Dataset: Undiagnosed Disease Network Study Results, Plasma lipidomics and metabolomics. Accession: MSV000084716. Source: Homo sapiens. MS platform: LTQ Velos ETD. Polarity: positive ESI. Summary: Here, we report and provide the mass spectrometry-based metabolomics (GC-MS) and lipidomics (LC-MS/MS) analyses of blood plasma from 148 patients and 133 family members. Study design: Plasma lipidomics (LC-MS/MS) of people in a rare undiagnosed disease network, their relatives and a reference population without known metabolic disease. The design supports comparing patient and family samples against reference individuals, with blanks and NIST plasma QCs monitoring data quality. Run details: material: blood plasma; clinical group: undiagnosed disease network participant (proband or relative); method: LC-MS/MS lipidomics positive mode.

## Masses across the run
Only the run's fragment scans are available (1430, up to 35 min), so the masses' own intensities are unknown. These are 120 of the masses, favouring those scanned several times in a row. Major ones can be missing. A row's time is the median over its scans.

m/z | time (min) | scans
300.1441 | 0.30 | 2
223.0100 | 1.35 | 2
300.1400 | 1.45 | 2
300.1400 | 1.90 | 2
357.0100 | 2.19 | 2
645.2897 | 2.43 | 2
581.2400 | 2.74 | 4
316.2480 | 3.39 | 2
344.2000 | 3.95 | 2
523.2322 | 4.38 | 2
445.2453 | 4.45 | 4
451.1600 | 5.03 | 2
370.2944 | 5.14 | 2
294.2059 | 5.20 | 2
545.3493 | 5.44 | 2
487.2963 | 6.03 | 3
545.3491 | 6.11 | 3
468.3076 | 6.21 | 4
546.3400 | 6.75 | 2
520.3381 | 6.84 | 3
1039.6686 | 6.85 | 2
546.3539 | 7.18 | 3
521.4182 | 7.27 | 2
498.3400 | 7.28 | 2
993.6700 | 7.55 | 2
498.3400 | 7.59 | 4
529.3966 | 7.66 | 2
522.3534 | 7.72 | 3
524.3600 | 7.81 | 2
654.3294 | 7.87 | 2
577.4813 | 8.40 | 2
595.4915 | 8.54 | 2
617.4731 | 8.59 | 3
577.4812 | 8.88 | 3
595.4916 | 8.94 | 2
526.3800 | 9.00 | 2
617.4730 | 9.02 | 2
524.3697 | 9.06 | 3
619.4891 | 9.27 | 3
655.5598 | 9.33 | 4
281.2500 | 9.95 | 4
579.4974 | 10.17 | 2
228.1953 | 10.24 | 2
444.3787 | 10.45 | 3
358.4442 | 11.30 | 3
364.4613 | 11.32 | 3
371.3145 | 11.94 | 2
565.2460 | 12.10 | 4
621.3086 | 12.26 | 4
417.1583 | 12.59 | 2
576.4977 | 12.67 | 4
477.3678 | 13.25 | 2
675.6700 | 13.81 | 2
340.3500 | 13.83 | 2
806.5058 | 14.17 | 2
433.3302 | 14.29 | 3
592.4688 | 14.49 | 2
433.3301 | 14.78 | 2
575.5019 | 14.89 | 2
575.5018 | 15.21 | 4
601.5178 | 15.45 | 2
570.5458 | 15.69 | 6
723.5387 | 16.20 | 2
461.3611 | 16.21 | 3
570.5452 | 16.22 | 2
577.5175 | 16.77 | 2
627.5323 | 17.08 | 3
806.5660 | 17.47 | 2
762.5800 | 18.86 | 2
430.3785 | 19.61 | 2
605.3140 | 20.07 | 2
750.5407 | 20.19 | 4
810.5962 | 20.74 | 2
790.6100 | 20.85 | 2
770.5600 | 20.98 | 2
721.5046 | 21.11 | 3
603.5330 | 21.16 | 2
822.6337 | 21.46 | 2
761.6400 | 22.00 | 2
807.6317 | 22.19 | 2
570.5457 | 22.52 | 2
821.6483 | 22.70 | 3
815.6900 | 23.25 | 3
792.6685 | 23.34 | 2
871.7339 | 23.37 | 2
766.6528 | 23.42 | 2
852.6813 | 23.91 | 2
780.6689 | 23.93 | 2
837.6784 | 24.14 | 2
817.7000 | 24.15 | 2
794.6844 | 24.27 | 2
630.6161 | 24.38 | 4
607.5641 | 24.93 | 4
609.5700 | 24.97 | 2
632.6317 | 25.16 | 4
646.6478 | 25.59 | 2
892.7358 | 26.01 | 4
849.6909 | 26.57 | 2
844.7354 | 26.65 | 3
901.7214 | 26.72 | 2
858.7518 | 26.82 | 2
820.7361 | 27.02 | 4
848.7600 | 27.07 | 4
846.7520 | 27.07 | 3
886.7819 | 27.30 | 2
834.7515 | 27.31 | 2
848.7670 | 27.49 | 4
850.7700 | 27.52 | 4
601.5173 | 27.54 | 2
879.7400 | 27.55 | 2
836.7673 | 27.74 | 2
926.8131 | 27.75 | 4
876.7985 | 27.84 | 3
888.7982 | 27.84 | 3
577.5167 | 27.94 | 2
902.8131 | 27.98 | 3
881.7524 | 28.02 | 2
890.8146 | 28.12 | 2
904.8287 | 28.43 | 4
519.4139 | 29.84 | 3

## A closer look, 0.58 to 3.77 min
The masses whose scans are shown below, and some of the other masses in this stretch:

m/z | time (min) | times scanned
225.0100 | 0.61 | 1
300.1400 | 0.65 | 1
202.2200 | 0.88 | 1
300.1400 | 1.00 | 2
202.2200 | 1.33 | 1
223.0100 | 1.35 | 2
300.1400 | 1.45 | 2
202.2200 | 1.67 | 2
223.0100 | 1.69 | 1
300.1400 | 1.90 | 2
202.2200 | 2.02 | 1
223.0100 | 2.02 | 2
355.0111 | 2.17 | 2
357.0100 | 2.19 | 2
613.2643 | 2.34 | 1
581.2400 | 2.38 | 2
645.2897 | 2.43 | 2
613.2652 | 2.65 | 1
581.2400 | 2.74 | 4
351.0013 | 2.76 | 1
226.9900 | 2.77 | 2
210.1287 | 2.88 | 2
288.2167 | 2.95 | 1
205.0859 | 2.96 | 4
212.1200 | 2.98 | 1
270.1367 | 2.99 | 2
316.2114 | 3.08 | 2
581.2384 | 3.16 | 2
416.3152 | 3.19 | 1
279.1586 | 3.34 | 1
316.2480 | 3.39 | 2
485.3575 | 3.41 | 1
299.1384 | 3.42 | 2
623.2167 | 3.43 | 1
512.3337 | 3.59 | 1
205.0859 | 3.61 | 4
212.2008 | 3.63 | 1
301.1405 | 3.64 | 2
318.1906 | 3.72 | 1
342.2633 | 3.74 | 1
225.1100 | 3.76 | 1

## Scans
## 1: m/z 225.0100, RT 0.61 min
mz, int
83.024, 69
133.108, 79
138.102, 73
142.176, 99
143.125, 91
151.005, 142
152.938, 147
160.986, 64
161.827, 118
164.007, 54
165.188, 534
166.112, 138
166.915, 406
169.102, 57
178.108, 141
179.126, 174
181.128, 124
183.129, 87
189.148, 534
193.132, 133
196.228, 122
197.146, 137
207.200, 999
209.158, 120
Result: No formula scored well. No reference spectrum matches.

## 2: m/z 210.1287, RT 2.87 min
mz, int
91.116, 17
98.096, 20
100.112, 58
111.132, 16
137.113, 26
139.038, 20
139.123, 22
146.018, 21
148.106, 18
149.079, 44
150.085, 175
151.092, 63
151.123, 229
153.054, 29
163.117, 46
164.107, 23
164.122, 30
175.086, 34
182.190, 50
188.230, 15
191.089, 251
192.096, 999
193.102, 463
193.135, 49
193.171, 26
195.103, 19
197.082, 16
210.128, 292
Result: Small ions: 100.112 C6H14N+. No formula scored well. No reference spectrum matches.

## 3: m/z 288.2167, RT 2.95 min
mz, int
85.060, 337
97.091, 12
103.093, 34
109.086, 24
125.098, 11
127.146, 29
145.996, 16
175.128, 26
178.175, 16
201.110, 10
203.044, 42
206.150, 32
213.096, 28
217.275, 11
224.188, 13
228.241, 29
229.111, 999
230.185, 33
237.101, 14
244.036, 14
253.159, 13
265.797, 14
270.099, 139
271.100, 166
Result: Ion formula probably C15H30NO4+. This scan alone may not settle the call. Much of the strong signal is not assigned to this ion.

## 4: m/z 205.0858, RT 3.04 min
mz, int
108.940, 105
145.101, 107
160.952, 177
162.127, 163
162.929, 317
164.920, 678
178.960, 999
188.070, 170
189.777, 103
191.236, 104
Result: Reads as inorganic or metal-containing ion.

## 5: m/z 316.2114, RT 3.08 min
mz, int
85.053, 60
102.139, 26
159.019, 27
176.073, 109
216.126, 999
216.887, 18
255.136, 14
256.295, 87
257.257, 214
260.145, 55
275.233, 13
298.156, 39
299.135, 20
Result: Ion formula probably C16H30NO5+. This scan alone may not settle the call. Much of the strong signal is not assigned to this ion.

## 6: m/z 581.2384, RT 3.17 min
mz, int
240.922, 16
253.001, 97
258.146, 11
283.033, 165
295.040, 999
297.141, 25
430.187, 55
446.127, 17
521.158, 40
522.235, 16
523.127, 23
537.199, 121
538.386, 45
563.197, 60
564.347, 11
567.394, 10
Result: Ion formula probably C33H33N4O6+. This scan alone may not settle the call.

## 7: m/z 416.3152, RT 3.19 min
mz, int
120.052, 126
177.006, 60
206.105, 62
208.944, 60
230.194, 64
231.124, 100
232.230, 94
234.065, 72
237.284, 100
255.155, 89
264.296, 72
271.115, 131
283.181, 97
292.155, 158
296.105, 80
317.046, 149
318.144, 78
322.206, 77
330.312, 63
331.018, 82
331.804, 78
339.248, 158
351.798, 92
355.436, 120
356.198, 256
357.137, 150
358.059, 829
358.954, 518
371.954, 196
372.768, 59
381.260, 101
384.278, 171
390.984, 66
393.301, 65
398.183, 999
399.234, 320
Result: Ion formula probably C26H42NO3+. This scan alone may not settle the call. Much of the strong signal is not assigned to this ion.

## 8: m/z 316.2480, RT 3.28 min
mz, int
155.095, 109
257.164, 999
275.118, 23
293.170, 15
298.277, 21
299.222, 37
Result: Ion formula probably C17H34NO4+. This scan alone may not settle the call.

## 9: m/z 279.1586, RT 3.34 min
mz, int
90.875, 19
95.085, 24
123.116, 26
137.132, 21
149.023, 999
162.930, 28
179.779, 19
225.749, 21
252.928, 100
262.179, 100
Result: [M+H]+ of C16H22O4; a weak lead is Dibutyl phthalate, CCCCOC(=O)c1ccccc1C(=O)OCCCC or something close to it.
Peaks:
149.023 = C8H5O3+ loss of C8H18O

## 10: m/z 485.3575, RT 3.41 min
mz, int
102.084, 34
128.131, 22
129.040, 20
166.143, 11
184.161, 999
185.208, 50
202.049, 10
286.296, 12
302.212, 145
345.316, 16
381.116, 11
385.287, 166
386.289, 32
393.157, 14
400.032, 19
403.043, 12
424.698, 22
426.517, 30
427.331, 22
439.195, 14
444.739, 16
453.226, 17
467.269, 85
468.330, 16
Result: The ion is C26H49N2O6+. This scan alone may not settle the call. Much of the strong signal is not assigned to this ion.

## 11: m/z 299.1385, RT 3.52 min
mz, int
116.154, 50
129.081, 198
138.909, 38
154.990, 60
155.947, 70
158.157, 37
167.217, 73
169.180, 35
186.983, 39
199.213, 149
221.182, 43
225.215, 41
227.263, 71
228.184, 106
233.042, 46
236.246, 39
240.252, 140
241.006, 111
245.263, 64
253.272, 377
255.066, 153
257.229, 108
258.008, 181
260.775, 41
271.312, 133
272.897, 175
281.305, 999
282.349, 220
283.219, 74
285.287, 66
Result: Ion formula probably C17H19N2O3+. This scan alone may not settle the call. Much of the strong signal is not assigned to this ion.

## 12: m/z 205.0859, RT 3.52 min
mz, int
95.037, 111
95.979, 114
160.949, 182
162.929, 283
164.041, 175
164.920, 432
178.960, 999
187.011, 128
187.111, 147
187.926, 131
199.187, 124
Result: Reads as inorganic or metal-containing ion.

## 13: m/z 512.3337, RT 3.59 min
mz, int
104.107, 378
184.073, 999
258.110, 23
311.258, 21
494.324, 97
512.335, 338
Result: A weak lead: LPC 16:0;O, C24H50NO8P, [M+H]+.
Peaks:
512.335 = precursor
494.324 = C24H49NO7P+ loss of H2O
184.073 = C5H15NO4P+
104.107 = C5H14NO+

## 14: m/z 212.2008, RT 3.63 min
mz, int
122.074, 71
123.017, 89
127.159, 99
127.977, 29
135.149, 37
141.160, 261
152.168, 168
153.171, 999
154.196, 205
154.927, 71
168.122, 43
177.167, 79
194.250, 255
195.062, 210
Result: Ion formula probably C13H26NO+. This scan alone may not settle the call. Much of the strong signal is not assigned to this ion.

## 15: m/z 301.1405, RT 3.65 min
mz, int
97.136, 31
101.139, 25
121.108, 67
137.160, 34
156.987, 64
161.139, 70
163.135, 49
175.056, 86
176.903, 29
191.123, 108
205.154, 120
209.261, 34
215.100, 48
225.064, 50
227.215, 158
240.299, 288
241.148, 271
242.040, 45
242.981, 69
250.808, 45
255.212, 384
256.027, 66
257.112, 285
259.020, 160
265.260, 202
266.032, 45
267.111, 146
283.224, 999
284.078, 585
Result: The ion is C16H22NaO4+. Another ion of the same compound would help confirm this. Much of the strong signal is not assigned to this ion.

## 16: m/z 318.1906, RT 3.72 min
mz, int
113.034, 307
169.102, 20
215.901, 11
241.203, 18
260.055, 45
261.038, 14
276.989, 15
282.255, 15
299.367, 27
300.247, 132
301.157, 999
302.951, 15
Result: Ion formula probably C15H28NO6+. This scan alone may not settle the call. Much of the strong signal is not assigned to this ion.

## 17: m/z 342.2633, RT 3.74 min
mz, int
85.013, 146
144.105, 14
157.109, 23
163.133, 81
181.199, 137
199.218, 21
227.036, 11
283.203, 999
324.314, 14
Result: Ion formula probably C19H36NO4+. This scan alone may not settle the call. Much of the strong signal is not assigned to this ion.

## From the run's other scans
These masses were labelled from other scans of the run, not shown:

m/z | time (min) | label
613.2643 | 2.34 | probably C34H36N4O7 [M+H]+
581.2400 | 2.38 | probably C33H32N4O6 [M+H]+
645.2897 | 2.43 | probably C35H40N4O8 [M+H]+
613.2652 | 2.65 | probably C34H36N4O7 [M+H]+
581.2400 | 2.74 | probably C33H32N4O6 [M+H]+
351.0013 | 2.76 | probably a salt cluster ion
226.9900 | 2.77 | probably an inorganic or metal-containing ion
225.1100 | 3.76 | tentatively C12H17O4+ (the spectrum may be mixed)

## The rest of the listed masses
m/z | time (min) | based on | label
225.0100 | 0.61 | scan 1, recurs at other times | not assigned (perhaps background, or a peak's tail)
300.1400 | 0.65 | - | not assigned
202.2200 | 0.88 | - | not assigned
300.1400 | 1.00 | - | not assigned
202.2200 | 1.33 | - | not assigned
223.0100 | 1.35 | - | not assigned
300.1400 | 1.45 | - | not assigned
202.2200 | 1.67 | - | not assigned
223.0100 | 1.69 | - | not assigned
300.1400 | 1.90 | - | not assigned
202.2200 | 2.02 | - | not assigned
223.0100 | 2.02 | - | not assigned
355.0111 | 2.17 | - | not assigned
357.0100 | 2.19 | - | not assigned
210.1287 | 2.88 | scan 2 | not assigned
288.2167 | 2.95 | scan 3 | tentatively C15H30NO4+ (the spectrum may be mixed)
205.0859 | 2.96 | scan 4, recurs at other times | probably an inorganic or metal-containing ion (perhaps background, or a peak's tail)
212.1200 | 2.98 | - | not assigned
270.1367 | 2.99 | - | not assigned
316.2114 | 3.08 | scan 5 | tentatively C16H30NO5+ (the spectrum may be mixed)
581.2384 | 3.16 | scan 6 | tentatively C33H33N4O6+
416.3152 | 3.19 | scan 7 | tentatively C26H42NO3+ (the spectrum may be mixed)
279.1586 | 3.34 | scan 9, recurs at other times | tentatively Dibutyl phthalate or an isomer, C16H22O4 [M+H]+, usually a lab contaminant (perhaps background, or a peak's tail)
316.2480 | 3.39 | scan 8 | tentatively C17H34NO4+
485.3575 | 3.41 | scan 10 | probably C26H49N2O6+ (the spectrum may be mixed)
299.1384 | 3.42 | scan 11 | tentatively C17H19N2O3+ (the spectrum may be mixed)
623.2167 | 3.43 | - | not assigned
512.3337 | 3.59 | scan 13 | tentatively LPC 16:0;O, C24H50NO8P [M+H]+
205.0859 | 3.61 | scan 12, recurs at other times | probably an inorganic or metal-containing ion (perhaps background, or a peak's tail)
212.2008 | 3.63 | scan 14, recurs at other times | tentatively C13H26NO+ (the spectrum may be mixed) (perhaps background, or a peak's tail)
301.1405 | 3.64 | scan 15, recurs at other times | probably C16H22NaO4+ (the spectrum may be mixed) (perhaps background, or a peak's tail)
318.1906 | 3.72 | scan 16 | tentatively C15H28NO6+ (the spectrum may be mixed)
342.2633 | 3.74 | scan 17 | tentatively C19H36NO4+ (the spectrum may be mixed)